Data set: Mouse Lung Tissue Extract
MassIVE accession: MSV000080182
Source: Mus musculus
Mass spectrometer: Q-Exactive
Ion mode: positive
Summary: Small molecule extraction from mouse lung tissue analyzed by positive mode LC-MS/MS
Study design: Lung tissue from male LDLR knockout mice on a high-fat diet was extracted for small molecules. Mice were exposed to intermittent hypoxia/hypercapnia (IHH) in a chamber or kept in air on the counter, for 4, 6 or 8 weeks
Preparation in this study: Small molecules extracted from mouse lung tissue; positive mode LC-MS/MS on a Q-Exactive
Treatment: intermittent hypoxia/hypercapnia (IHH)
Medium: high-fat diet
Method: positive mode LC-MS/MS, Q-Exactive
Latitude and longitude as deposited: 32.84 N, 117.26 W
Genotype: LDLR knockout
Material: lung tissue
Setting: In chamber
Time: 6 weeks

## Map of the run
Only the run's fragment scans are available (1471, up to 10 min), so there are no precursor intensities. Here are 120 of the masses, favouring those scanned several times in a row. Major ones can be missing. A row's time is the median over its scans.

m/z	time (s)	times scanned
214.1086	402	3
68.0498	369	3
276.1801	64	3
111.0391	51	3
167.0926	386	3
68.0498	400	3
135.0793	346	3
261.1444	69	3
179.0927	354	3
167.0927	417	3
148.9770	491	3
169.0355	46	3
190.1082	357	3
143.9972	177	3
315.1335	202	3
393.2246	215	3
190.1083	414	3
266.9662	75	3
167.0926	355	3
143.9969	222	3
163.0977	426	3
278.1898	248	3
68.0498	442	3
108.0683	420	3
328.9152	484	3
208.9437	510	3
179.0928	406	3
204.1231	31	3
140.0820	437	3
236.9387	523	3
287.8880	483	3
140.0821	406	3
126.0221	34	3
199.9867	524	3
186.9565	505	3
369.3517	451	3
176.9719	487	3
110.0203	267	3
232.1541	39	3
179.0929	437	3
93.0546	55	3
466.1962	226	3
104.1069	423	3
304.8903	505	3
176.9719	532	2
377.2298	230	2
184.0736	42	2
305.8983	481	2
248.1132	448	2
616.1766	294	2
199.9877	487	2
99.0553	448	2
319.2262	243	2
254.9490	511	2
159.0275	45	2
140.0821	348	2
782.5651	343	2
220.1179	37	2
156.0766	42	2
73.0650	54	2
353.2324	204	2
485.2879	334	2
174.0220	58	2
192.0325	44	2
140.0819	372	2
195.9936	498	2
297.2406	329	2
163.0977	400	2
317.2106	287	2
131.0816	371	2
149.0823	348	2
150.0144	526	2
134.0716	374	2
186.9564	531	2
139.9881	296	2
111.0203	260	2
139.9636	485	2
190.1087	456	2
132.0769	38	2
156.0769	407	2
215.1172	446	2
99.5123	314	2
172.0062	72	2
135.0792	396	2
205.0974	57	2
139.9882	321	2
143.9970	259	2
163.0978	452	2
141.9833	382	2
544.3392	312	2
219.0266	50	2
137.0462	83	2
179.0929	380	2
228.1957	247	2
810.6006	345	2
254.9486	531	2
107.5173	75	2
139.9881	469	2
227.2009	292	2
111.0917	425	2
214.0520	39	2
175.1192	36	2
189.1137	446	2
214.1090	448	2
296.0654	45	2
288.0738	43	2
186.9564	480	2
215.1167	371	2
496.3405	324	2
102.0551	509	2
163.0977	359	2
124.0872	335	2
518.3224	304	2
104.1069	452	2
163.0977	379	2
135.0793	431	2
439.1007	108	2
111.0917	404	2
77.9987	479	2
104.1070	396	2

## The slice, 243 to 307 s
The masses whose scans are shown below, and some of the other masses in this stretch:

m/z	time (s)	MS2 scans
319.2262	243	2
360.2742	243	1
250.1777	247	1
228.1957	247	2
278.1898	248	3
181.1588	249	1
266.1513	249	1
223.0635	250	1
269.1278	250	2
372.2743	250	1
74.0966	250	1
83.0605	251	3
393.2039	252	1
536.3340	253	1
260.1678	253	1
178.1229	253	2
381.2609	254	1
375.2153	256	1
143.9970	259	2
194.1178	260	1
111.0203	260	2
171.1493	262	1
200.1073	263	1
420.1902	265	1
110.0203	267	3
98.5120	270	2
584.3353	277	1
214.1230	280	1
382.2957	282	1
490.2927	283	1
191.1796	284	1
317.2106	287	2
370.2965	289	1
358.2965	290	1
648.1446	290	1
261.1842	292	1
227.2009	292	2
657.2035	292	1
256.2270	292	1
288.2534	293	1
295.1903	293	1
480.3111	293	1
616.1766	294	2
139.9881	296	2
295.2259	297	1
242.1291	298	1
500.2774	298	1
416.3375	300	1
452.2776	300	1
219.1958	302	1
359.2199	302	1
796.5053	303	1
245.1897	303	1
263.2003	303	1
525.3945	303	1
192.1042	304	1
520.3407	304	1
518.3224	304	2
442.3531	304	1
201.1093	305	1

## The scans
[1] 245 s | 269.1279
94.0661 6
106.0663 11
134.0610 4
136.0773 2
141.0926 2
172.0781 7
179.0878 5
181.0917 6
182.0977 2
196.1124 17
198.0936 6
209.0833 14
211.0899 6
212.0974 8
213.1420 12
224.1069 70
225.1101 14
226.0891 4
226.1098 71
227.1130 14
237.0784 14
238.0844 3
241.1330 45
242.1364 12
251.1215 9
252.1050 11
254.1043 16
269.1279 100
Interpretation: Likely formula C16H16N2O2 ([M+H]+, ion C16H17N2O2+).
Assigned peaks: 269.1279 C16H17N2O2+ (precursor) | 254.1043 C15H14N2O2+• | 241.1330 C15H17N2O+ (CO lost) | 237.0784 C15H11NO2+• | 226.1098 C14H14N2O+• | 224.1069 C15H14NO+ (CH3NO lost) | 209.0833 C14H11NO+• | 196.1124 C14H14N+ (C2H3NO2 lost) | 134.0610 C8H8NO+ (C8H9NO lost) | 94.0661 C6H8N+ (C10H9NO2 lost)

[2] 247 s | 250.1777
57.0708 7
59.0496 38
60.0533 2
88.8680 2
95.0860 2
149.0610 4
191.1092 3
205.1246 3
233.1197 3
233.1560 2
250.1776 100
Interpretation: Tentatively 13-aminotridec-8-enoic acid, NCCCCC=CCCCCCCC(=O)O or a related isomer (C13H25NO2, [M+Na]+). Class: Fatty Acyls. Another ion of the same compound would help confirm this.
Assigned peaks: 250.1776 C13H25NNaO2+ (precursor) | 95.0860 C7H11+ (C6H14NNaO2 lost) | 59.0496 C3H7O+ (C10H18NNaO lost) | 57.0708 C4H9+ (C9H16NNaO2 lost)

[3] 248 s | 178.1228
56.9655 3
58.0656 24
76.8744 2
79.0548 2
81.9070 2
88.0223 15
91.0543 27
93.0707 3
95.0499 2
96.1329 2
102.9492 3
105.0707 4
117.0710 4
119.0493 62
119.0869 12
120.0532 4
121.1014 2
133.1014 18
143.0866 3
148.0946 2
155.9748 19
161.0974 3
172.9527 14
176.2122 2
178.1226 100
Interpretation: The ion is C11H16NO+.
Assigned peaks: 178.1226 C11H16NO+ (precursor) | 161.0974 C11H13O+ (NH3 lost) | 143.0866 C11H11+ (H2O + NH3 lost) | 133.1014 C10H13+ (CH3NO lost) | 119.0493 C8H7O+ (C3H9N lost) | 117.0710 C9H9+ (C2H7NO lost) | 105.0707 C8H9+ (C3H7NO lost) | 93.0707 C7H9+ (C4H7NO lost) | 91.0543 C7H7+ (C4H9NO lost) | 58.0656 C3H8N+ (C8H8O lost)
Candidates for C11H16NO [M]+, with the chance of each: trimethyl(phenacyl)azanium, C[N+](C)(C)CC(=O)c1ccccc1: 23% | (3-formylphenyl)methyl-trimethylazanium, C[N+](C)(C)Cc1cccc(C=O)c1: 18% | (2-formylphenyl)methyl-trimethylazanium, C[N+](C)(C)Cc1ccccc1C=O: 17% | (4-formylphenyl)methyl-trimethylazanium, C[N+](C)(C)Cc1ccc(C=O)cc1: 4% | none of these: 38%

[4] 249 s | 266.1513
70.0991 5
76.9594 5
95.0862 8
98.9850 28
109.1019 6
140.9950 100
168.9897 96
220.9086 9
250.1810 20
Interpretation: Elutes with scan 2, and together they fit one molecule, C13H25NO2, as [M+Na]+ there and [M+K]+ here. The ion is then C13H25KNO2+.

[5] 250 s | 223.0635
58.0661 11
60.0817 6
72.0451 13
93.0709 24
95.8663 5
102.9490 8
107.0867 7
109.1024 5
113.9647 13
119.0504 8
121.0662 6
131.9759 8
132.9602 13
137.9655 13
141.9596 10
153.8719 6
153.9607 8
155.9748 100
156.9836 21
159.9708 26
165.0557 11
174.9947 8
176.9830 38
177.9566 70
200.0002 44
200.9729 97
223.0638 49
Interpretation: Reads as inorganic or metal-containing ion.

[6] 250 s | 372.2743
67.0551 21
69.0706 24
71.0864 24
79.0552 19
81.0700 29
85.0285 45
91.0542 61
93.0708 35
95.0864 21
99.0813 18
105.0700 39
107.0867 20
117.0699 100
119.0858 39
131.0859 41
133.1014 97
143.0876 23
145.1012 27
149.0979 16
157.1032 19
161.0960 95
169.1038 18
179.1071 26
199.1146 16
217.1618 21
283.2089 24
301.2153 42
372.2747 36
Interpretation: Level 3: CAR 13:1;O | C20H37NO5 | [M+H]+. Only the carbons, unsaturation and extra oxygens of the chain are known.
Assigned peaks: 372.2747 C20H38NO5+ (precursor) | 301.2153 C20H29O2+ | 179.1071 C11H15O2+ | 161.0960 C11H13O+ | 145.1012 C11H13+ | 133.1014 C10H13+ | 131.0859 C10H11+ | 119.0858 C9H11+ | 117.0699 C9H9+ | 107.0867 C8H11+ | 105.0700 C8H9+ | 99.0813 C6H11O+ | 95.0864 C7H11+ | 93.0708 C7H9+ | 91.0542 C7H7+ | 85.0285 C4H5O2+ | 81.0700 C6H9+ | 79.0552 C6H7+ | 71.0864 C5H11+ | 69.0706 C5H9+ | 67.0551 C5H7+

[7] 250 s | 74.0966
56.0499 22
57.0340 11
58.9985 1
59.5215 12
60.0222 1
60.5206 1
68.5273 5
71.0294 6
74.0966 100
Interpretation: Ion formula probably C4H12N+. This scan alone may not settle the call.

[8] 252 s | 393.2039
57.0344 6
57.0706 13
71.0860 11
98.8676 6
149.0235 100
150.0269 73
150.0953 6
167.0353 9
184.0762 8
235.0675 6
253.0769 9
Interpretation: Likely formula C20H34O5 ([M+K]+, ion C20H34KO5+). Another ion of the same compound would help confirm this.
Assigned peaks: 149.0235 C8H5O3+ | 71.0860 C5H11+ | 57.0706 C4H9+ | 57.0344 C3H5O+

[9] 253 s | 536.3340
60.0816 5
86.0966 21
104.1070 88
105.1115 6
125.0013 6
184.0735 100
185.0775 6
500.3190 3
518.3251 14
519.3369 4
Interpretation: Tentatively the lipid LPC 18:2;O (C26H50NO8P, [M+H]+).
Assigned peaks: 518.3251 C26H49NO7P+ (H2O lost) | 184.0735 C5H15NO4P+ | 104.1070 C5H14NO+ | 86.0966 C5H12N+ | 60.0816 C3H10N+

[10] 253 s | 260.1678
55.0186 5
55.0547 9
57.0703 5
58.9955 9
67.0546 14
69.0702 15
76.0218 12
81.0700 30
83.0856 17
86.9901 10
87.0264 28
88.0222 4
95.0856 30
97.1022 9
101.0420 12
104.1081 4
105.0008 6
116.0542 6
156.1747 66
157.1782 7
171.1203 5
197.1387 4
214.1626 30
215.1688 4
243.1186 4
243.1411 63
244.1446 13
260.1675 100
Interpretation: [M+H]+ of C13H25NO2S; best candidate, uncertain: 2-nonyl-1,3-thiazolidine-4-carboxylic acid, CCCCCCCCCC1NC(C(=O)O)CS1. Class: Carboxylic acids and derivatives.
Assigned peaks: 260.1675 C13H26NO2S+ (precursor) | 243.1411 C13H23O2S+ (NH3 lost) | 214.1626 C12H24NS+ (CH2O2 lost) | 171.1203 C10H19S+ (C3H7NO2 lost) | 156.1747 C10H22N+ (C3H4O2S lost) | 105.0008 C3H5O2S+ (C10H21N lost) | 104.1081 C5H14NO+ (C8H12OS lost) | 101.0420 C5H9S+ (C8H17NO2 lost) | 97.1022 C7H13+ (C6H13NO2S lost) | 95.0856 C7H11+ (C6H15NO2S lost) | 88.0222 C3H6NS+ (C10H20O2 lost) | 87.0264 C4H7S+ (C9H19NO2 lost) | 86.9901 C3H3OS+ (C10H23NO lost) | 83.0856 C6H11+ (C7H15NO2S lost) | 81.0700 C6H9+ (C7H17NO2S lost) | 76.0218 C2H6NS+ (C11H20O2 lost) | 69.0702 C5H9+ (C8H17NO2S lost) | 67.0546 C5H7+ (C8H19NO2S lost) | 58.9955 C2H3S+ | 57.0703 C4H9+ | 55.0547 C4H7+ | 55.0186 C3H3O+
Candidates for C13H25NO2S [M+H]+, with the chance of each: 2-nonyl-1,3-thiazolidine-4-carboxylic acid, CCCCCCCCCC1NC(C(=O)O)CS1: 58% | none of these: 42%

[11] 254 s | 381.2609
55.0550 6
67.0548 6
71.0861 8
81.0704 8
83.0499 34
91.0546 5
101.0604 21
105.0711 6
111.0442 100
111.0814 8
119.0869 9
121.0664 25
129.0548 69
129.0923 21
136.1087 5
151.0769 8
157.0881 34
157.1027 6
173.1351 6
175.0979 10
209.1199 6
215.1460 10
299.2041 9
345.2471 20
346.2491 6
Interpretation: Small ions: 111.0814 C7H11O+, 101.0604 C5H9O2+, 91.0546 C7H7+, 83.0499 C5H7O+, 81.0704 C6H9+, 71.0861 C5H11+, 67.0548 C5H7+, 55.0550 C4H7+.

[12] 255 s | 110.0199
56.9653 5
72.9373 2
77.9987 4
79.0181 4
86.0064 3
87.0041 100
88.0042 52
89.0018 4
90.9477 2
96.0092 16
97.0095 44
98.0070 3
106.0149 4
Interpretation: Reads as inorganic or metal-containing ion. This scan alone may not settle the call.

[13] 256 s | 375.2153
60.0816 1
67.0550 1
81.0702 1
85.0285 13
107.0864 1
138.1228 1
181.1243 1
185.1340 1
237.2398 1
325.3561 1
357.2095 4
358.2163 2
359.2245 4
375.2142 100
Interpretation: [M+Na]+ of C20H32O5; best candidate, uncertain: Prostaglandin H2, CCCCCC(O)C=CC1C2CC(OO2)C1CC=CCCCC(=O)O.
Assigned peaks: 375.2142 C20H32NaO5+ (precursor) | 107.0864 C8H11+ | 85.0285 C4H5O2+ | 81.0702 C6H9+ | 67.0550 C5H7+
Candidates for C20H32O5 [M+Na]+, with the chance of each: Prostaglandin H2, CCCCCC(O)C=CC1C2CC(OO2)C1CC=CCCCC(=O)O: 66% | none of these: 34%

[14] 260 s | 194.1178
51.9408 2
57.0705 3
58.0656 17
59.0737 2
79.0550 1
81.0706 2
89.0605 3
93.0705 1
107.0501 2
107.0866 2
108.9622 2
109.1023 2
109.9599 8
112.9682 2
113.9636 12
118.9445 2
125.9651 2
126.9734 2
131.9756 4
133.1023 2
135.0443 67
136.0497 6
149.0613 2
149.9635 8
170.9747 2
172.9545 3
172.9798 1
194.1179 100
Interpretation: Ion formula probably C11H16NO2+.
Assigned peaks: 194.1179 C11H16NO2+ (precursor) | 135.0443 C8H7O2+ (C3H9N lost) | 58.0656 C3H8N+ (C8H8O2 lost)
Candidates for C11H16NO2 [M]+, with the chance of each: (3-carboxyphenyl)methyl-trimethylazanium, C[N+](C)(C)Cc1cccc(C(=O)O)c1: 28% | (4-carboxyphenyl)methyl-trimethylazanium, C[N+](C)(C)Cc1ccc(C(=O)O)cc1: 5% | none of these: 67%

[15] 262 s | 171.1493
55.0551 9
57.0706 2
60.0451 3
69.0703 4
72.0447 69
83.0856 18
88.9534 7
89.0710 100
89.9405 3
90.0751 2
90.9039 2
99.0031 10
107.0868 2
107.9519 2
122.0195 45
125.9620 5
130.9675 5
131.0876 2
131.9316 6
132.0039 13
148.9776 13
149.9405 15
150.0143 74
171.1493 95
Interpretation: [M+H]+ of C9H18N2O; best candidate, uncertain: 3-Cyclohexyl-1,1-dimethylurea, CN(C)C(=O)NC1CCCCC1.
Assigned peaks: 171.1493 C9H19N2O+ (precursor) | 89.0710 C3H9N2O+ (C6H10 lost) | 83.0856 C6H11+ (C3H8N2O lost) | 72.0447 C3H6NO+ (C6H13N lost) | 55.0551 C4H7+ (C5H12N2O lost)
Candidates for C9H18N2O [M+H]+, with the chance of each: 3-Cyclohexyl-1,1-dimethylurea, CN(C)C(=O)NC1CCCCC1: 62% | none of these: 38%

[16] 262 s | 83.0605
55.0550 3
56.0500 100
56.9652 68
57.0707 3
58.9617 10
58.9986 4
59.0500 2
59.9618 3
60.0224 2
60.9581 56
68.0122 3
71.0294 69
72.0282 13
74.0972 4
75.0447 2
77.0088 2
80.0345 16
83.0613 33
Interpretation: Ion formula probably C4H7N2+. This scan alone may not settle the call. Some main peaks are unassigned, so the spectrum may be mixed.

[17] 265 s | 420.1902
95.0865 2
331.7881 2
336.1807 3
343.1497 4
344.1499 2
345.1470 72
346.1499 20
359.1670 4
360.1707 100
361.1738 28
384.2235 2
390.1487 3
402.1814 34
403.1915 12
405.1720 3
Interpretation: Precursor loses H2O to 402.1814, C2H4O2 to 360.1707. Ranked ion formulas (unconfirmed): C21H27FN3O5+, score 0.83. The first would be C21H26FN3O5 as [M+H]+. Under C21H27FN3O5+: assigned product ions: 402.1814 C21H25FN3O4+, 360.1707 C19H23FN3O3+.

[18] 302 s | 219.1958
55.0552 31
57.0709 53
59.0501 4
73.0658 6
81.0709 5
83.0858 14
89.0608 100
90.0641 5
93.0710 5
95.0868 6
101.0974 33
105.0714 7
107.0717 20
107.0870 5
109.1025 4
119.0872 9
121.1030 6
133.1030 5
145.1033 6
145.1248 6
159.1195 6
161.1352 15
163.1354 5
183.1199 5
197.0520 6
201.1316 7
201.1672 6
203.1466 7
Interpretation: Likely formula C12H26O3 ([M+H]+, ion C12H27O3+). Class: Organooxygen compounds. This scan alone may not settle the call.
Assigned peaks: 93.0710 C7H9+ | 83.0858 C6H11+ | 81.0709 C6H9+ | 73.0658 C4H9O+ (C8H18O2 lost) | 59.0501 C3H7O+ (C9H20O2 lost) | 57.0709 C4H9+ (C8H18O3 lost) | 55.0552 C4H7+
Candidates for C12H26O3 [M+H]+, with the chance of each: 1-[2-(2-butoxyethoxy)ethoxy]butane, CCCCOCCOCCOCCCC: 43% | none of these: 57%

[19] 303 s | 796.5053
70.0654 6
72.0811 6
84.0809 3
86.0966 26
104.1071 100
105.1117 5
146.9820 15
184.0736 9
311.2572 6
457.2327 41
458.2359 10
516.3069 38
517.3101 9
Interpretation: Small ions: 104.1071 C5H14NO+, 86.0966 C5H12N+, 72.0811 C4H10N+, 70.0654 C4H8N+.

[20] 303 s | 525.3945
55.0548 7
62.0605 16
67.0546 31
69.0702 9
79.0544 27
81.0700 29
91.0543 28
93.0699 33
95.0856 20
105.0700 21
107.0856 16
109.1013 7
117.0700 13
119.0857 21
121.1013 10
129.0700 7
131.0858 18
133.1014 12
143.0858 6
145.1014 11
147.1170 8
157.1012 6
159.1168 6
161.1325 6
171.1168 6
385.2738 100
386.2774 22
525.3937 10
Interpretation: Small ions: 171.1168 C13H15+, 161.1325 C12H17+, 159.1168 C12H15+, 157.1012 C12H13+, 147.1170 C11H15+, 145.1014 C11H13+, 143.0858 C11H11+, 133.1014 C10H13+, 131.0858 C10H11+, 129.0700 C10H9+, 121.1013 C9H13+, 119.0857 C9H11+, 117.0700 C9H9+, 109.1013 C8H13+, 107.0856 C8H11+, 105.0700 C8H9+, 95.0856 C7H11+, 93.0699 C7H9+, 91.0543 C7H7+, 81.0700 C6H9+, 79.0544 C6H7+, 69.0702 C5H9+, 67.0546 C5H7+, 62.0605 C2H8NO+, 55.0548 C4H7+.

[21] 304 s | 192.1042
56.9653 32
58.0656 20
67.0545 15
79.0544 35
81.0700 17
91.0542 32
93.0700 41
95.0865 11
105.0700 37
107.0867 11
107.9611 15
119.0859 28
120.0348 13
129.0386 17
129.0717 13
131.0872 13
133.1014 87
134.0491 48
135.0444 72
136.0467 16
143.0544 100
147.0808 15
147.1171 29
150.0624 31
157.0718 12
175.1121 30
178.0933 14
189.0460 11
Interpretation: Small ions: 119.0859 C9H11+, 107.0867 C8H11+, 95.0865 C7H11+, 67.0545 C5H7+, 58.0656 C3H8N+.

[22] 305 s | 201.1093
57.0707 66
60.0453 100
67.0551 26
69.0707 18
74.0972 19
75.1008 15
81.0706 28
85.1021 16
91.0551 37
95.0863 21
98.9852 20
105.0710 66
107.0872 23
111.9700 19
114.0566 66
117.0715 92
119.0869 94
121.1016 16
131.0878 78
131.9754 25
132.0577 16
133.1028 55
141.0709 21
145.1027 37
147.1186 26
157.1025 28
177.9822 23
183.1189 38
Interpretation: Small ions: 85.1021 C6H13+, 57.0707 C4H9+.

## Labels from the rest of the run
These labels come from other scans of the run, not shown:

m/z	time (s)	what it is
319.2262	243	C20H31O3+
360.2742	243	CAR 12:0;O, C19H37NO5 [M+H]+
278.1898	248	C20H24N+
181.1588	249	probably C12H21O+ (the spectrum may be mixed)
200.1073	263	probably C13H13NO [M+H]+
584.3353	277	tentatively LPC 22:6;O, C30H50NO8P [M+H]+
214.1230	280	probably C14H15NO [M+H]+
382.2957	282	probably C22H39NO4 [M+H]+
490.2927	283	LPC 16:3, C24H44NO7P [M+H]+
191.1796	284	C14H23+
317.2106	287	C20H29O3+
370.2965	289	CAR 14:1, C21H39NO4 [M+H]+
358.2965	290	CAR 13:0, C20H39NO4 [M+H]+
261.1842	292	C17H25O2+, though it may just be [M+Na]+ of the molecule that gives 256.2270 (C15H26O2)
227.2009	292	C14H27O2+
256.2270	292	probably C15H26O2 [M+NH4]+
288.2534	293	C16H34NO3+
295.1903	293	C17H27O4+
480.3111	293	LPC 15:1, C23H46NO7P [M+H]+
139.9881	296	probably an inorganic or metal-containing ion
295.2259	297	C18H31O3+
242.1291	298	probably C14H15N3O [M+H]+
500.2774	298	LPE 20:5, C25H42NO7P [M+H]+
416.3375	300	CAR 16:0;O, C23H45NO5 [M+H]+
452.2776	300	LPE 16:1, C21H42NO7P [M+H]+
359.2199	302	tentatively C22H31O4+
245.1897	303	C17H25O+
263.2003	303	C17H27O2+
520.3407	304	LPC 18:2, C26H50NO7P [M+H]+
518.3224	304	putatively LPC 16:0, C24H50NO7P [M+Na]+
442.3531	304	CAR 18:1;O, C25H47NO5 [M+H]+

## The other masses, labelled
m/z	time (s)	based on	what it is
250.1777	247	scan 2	tentatively 13-aminotridec-8-enoic acid or an isomer, C13H25NO2 [M+Na]+
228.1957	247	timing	probably [M+H]+ of the molecule that gives 250.1777 (tentatively 13-aminotridec-8-enoic acid or an isomer)
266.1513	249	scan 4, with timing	probably [M+K]+ of the molecule that gives 250.1777 (tentatively 13-aminotridec-8-enoic acid or an isomer)
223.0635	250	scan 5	probably an inorganic or metal-containing ion
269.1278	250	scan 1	probably C16H16N2O2 [M+H]+
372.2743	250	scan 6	CAR 13:1;O, C20H37NO5 [M+H]+
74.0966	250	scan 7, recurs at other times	tentatively C4H12N+ (perhaps background, or a peak's tail)
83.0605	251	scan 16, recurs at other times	tentatively C4H7N2+ (the spectrum may be mixed) (perhaps background, or a peak's tail)
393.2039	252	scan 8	probably C20H34O5 [M+K]+
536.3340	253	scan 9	tentatively LPC 18:2;O, C26H50NO8P [M+H]+
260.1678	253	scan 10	tentatively 2-nonyl-1,3-thiazolidine-4-carboxylic acid, C13H25NO2S [M+H]+
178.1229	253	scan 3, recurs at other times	C11H16NO+ (perhaps background, or a peak's tail)
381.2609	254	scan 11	unassigned
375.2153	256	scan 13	tentatively Prostaglandin H2, C20H32O5 [M+Na]+
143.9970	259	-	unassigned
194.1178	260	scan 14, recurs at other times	tentatively C11H16NO2+ (perhaps background, or a peak's tail)
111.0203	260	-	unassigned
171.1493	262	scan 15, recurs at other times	tentatively 3-Cyclohexyl-1,1-dimethylurea, C9H18N2O [M+H]+ (perhaps background, or a peak's tail)
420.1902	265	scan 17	unassigned
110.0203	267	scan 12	probably an inorganic or metal-containing ion
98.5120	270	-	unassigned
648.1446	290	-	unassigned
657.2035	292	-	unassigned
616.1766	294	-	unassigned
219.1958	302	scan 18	probably C12H26O3 [M+H]+
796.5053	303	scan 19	unassigned
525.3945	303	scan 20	unassigned
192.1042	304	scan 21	unassigned
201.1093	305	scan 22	unassigned

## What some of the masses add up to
- At 247 s, 3 masses probably come from one molecule, tentatively 13-aminotridec-8-enoic acid or an isomer (C13H25NO2): 250.1777 [M+Na]+, 228.1957 [M+H]+ and 266.1513 [M+K]+.